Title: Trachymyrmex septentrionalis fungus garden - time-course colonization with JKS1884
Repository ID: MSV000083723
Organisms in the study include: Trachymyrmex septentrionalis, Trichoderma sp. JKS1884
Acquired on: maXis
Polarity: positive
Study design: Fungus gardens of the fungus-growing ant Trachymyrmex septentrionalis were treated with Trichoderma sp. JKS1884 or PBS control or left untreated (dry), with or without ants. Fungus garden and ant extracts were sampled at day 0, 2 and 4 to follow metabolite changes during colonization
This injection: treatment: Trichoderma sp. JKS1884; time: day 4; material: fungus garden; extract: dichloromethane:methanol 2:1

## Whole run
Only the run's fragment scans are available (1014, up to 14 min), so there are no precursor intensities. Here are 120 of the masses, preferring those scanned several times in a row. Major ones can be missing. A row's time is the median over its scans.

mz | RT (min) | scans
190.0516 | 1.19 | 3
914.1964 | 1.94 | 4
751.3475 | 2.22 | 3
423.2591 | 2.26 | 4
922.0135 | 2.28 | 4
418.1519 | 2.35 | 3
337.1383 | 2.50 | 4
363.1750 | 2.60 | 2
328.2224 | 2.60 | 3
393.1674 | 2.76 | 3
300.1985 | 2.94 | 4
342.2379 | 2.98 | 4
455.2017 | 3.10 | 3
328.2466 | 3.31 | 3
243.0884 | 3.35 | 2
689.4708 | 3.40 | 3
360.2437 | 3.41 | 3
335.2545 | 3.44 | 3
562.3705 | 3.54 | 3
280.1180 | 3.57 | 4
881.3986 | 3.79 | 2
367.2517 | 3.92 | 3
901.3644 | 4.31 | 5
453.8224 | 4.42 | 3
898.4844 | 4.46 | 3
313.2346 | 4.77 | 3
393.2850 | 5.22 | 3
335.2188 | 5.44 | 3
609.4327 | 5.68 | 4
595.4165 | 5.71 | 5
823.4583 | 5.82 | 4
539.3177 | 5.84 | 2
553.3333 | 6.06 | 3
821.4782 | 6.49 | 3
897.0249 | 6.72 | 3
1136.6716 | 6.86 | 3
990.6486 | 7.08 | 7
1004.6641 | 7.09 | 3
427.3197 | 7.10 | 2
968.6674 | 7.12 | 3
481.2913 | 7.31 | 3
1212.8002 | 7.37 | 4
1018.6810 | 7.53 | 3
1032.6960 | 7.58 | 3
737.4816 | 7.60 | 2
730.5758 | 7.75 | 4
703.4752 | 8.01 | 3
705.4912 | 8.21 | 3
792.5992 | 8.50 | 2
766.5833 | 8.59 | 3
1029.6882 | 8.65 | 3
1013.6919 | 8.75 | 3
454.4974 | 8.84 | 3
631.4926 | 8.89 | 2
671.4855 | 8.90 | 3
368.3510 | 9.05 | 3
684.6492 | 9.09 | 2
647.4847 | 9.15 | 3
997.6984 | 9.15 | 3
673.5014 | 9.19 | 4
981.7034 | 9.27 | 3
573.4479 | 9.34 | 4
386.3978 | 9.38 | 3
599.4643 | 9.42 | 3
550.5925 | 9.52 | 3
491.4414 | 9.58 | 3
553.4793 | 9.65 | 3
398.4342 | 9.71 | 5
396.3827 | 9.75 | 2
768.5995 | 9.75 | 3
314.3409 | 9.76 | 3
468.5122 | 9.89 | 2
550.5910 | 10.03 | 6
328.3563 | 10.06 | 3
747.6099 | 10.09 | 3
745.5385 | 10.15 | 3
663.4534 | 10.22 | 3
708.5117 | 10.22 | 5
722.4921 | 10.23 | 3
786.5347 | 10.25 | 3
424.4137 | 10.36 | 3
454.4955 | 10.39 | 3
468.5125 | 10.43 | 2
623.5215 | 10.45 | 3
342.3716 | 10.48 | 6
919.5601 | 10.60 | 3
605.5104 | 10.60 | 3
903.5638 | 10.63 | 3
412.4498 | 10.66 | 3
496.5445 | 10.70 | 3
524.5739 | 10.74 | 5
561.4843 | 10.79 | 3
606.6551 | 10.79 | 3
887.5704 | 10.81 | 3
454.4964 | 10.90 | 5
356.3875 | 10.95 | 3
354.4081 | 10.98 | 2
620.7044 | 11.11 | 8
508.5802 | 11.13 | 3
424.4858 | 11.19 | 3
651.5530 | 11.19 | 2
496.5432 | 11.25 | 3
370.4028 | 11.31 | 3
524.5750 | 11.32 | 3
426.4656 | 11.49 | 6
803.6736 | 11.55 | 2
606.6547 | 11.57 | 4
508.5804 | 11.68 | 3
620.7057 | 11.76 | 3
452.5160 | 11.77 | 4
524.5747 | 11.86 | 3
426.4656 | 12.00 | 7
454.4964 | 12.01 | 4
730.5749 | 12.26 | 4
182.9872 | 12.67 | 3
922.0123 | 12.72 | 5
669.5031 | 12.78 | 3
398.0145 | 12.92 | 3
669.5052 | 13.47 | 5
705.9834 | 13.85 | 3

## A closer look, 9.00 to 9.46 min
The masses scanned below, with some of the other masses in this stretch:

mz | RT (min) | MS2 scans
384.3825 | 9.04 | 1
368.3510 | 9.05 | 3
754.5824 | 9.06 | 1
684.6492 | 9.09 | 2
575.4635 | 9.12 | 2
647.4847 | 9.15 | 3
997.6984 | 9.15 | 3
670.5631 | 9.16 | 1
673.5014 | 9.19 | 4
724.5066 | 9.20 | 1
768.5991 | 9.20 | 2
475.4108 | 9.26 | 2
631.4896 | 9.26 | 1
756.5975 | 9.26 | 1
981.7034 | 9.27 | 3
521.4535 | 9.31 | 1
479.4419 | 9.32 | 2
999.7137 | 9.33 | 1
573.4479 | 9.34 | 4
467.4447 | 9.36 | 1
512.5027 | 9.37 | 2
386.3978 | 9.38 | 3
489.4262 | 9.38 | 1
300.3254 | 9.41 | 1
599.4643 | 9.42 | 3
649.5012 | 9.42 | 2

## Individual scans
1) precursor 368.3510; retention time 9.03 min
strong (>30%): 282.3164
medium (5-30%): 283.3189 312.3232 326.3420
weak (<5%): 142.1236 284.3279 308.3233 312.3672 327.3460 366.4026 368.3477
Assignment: Ion formula C23H46NO2+; adduct and structure open. A better scan would help confirm this. Estimated probability 0.94.
Fragment ions:
  m/z 282.3164 C19H40N+ (C4H6O2 lost)
  m/z 326.3420 C21H44NO+ (C2H2O lost)

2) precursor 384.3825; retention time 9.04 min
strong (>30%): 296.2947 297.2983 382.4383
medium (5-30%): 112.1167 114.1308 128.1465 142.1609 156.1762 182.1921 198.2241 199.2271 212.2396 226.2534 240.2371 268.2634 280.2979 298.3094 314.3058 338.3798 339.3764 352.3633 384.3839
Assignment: Tentative composition C24H50NO2+. Estimated probability 0.87.
Fragment ions:
  m/z 156.1762 C10H22N+
  m/z 182.1921 C12H24N+
  m/z 212.2396 C14H30N+
  m/z 226.2534 C15H32N+
  m/z 268.2634 C17H34NO+
  m/z 296.2947 C19H38NO+ (C5H12O lost)
  m/z 314.3058 C19H40NO2+ (C5H10 lost)
  m/z 338.3798 C23H48N+ (CH2O2 lost)
  m/z 384.3839 C24H50NO2+ precursor

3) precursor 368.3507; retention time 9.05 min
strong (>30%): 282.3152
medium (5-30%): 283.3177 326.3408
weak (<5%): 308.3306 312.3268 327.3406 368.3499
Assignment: Ion formula C23H46NO2+; adduct and structure open. A better scan would help confirm this. Estimated probability 0.93.
Fragment ions:
  m/z 282.3152 C19H40N+ (C4H6O2 lost)
  m/z 312.3268 C20H42NO+ (C3H4O lost)
  m/z 368.3499 C23H46NO2+ precursor

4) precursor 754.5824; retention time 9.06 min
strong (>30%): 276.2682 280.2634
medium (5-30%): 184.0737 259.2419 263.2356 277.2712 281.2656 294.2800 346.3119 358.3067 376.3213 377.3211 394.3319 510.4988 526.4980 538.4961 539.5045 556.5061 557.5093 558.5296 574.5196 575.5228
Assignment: Likely formula C43H79NO9 ([M+H]+, ion C43H80NO9+). Estimated probability 0.99.
Fragment ions:
  m/z 259.2419 C19H31+
  m/z 276.2682 C19H34N+
  m/z 280.2634 C18H34NO+
  m/z 294.2800 C19H36NO+
  m/z 346.3119 C23H40NO+
  m/z 376.3213 C24H42NO2+
  m/z 377.3211 C28H41+
  m/z 394.3319 C24H44NO3+
  m/z 539.5045 C34H67O4+
  m/z 558.5296 C37H68NO2+
  m/z 575.5228 C41H67O+

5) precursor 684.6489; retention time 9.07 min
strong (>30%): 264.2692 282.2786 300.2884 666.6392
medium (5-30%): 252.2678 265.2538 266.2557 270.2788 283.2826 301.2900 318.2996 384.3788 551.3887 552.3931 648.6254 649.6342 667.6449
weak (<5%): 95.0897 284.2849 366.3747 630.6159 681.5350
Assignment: Tentative composition C42H86NO5+. A better scan would help confirm this.

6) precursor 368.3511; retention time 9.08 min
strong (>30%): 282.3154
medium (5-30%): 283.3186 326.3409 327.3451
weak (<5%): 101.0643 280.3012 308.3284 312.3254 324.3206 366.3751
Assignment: Ion formula C23H46NO2+; adduct and structure open. A better scan would help confirm this. Estimated probability 0.92.
Fragment ions:
  m/z 282.3154 C19H40N+ (C4H6O2 lost)

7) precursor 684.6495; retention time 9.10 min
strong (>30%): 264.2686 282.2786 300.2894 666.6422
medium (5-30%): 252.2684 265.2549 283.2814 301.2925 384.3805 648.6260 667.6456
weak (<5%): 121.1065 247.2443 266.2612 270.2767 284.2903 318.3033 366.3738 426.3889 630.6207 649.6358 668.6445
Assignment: Ion formula C42H86NO5+; adduct and structure open. Estimated probability 1.00.
Fragment ions:
  m/z 252.2684 C17H34N+
  m/z 264.2686 C18H34N+
  m/z 265.2549 C18H33O+
  m/z 300.2894 C18H38NO2+
  m/z 318.3033 C18H40NO3+
  m/z 666.6422 C42H84NO4+ (H2O lost)

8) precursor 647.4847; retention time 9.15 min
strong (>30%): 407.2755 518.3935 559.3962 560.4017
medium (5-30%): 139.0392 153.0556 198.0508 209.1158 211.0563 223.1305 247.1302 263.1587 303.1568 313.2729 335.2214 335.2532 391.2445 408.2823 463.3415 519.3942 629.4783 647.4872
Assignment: Tentative composition C37H68NaO7+.
Fragment ions:
  m/z 139.0392 C7H7O3+
  m/z 153.0556 C8H9O3+
  m/z 209.1158 C10H18NaO3+
  m/z 223.1305 C11H20NaO3+
  m/z 247.1302 C13H20NaO3+
  m/z 303.1568 C16H24NaO4+
  m/z 559.3962 C32H56NaO6+ (C5H12O lost)
  m/z 629.4783 C37H66NaO6+ (H2O lost)
  m/z 647.4872 C37H68NaO7+ precursor

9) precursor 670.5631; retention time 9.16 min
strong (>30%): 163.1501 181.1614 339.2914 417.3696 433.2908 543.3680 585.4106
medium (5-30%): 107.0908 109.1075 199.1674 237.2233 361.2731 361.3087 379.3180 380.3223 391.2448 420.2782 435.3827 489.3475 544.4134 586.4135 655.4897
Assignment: Small ions: 163.1501 C12H19+.

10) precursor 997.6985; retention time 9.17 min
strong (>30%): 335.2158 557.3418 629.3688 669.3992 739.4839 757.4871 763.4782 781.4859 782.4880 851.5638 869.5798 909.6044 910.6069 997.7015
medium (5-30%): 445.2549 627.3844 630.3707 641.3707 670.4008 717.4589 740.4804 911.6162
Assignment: Tentative composition C61H99NaO7P+. Another ion of the same compound would help confirm this.

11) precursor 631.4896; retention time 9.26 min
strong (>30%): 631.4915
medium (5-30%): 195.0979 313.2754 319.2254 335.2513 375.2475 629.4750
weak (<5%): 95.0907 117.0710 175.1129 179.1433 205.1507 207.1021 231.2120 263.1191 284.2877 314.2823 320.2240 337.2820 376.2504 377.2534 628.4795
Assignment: Small ions: 117.0710 C9H9+.

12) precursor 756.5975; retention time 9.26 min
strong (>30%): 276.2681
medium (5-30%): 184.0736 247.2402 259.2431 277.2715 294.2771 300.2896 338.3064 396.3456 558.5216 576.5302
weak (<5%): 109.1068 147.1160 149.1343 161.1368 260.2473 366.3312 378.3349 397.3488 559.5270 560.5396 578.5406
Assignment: Tentative composition C43H82NO9+. Another ion of the same compound would help confirm this.

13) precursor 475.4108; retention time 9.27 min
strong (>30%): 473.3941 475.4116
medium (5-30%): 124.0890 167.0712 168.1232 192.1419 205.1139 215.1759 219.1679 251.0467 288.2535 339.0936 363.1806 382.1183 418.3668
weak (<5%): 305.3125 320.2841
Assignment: Candidate ion formulas, none certain: C26H55N2O5+ 0.26.

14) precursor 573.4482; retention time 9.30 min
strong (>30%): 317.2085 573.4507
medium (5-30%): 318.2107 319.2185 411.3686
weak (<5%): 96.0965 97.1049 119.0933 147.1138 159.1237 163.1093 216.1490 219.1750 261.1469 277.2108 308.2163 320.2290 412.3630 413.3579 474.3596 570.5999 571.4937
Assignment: Tentative composition C34H62NaO5+. A better scan would help confirm this. Estimated probability 0.73.
Fragment ions:
  m/z 261.1469 C14H22NaO3+
  m/z 317.2085 C18H30NaO3+
  m/z 573.4507 C34H62NaO5+ precursor

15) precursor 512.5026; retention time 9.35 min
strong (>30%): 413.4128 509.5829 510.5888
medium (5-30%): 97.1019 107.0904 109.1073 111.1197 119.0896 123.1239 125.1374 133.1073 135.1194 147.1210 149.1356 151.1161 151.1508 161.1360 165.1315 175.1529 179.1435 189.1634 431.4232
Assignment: Ion formula C32H66NO3+; adduct and structure open. A better scan would help confirm this. Some main peaks are unassigned, so the spectrum may be mixed.

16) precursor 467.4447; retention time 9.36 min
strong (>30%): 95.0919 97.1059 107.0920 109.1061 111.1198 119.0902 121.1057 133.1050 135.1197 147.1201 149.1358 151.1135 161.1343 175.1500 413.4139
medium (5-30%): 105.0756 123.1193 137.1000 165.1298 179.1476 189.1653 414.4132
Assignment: Likely formula C30H58O3 ([M+H]+, ion C30H59O3+). Some main peaks are unassigned, so the spectrum may be mixed.

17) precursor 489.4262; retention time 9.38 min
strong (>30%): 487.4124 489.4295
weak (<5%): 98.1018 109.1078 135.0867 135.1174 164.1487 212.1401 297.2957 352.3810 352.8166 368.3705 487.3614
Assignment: Appears at about the same time as scan 16, and the two masses fit one molecule, C30H58O3, as [M+H]+ there and [M+Na]+ here. That would make the ion C30H58NaO3+.

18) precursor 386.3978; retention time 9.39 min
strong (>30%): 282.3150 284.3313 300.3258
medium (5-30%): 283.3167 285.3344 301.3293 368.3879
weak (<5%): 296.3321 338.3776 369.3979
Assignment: Likely formula C24H51NO2 ([M+H]+, ion C24H52NO2+). Estimated probability 0.72.
Fragment ions:
  m/z 284.3313 C19H42N+
  m/z 300.3258 C19H42NO+ (C5H10O lost)
  m/z 338.3776 C23H48N+ (CH4O2 lost)

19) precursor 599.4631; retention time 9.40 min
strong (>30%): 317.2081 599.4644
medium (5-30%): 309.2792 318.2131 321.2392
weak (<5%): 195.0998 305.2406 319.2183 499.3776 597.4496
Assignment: Tentative composition C36H64NaO5+. A better scan would help confirm this.

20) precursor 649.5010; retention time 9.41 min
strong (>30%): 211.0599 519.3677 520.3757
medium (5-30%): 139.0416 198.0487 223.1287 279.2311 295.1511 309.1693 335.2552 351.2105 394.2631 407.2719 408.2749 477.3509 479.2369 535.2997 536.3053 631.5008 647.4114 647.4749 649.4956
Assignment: Tentative composition C37H70NaO7+. A better scan would help confirm this. Estimated probability 0.76.
Fragment ions:
  m/z 279.2311 C16H32NaO2+
  m/z 335.2552 C19H36NaO3+
  m/z 519.3677 C29H52NaO6+

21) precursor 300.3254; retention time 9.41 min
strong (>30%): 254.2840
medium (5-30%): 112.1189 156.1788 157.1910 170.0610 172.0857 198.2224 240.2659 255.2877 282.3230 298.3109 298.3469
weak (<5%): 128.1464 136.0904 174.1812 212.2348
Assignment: Likely formula C19H41NO ([M+H]+, ion C19H42NO+). A better scan would help confirm this. Estimated probability 0.73.
Fragment ions:
  m/z 198.2224 C13H28N+
  m/z 254.2840 C17H36N+ (C2H6O lost)

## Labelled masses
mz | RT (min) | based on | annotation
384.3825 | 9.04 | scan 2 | tentatively C24H50NO2+
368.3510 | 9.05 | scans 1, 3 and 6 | probably C23H46NO2+
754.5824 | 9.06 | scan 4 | probably C43H79NO9 [M+H]+
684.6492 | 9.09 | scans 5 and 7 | tentatively C42H86NO5+
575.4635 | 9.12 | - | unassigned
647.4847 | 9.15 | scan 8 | tentatively C37H68NaO7+
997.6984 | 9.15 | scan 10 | tentatively C61H99NaO7P+
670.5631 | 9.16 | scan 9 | unassigned
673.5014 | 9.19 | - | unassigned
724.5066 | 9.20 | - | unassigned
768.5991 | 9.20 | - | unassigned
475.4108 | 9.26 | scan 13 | unassigned
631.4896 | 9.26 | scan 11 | unassigned
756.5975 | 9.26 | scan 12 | tentatively C43H82NO9+
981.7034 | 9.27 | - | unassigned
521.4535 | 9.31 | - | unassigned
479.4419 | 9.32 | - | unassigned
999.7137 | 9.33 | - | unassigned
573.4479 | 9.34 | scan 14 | tentatively C34H62NaO5+
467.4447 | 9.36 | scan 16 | probably C30H58O3 [M+H]+ (the spectrum may be mixed)
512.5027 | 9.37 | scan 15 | probably C32H66NO3+ (the spectrum may be mixed)
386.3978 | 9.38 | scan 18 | probably C24H51NO2 [M+H]+
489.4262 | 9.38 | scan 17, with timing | probably [M+Na]+ of the molecule that gives 467.4447 (C30H58O3)
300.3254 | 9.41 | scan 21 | probably C19H41NO [M+H]+
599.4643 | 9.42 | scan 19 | tentatively C36H64NaO5+
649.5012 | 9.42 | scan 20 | tentatively C37H70NaO7+

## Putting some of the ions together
- At 9.36 min, 2 masses probably come from one molecule, C30H58O3: 467.4447 [M+H]+ and 489.4262 [M+Na]+.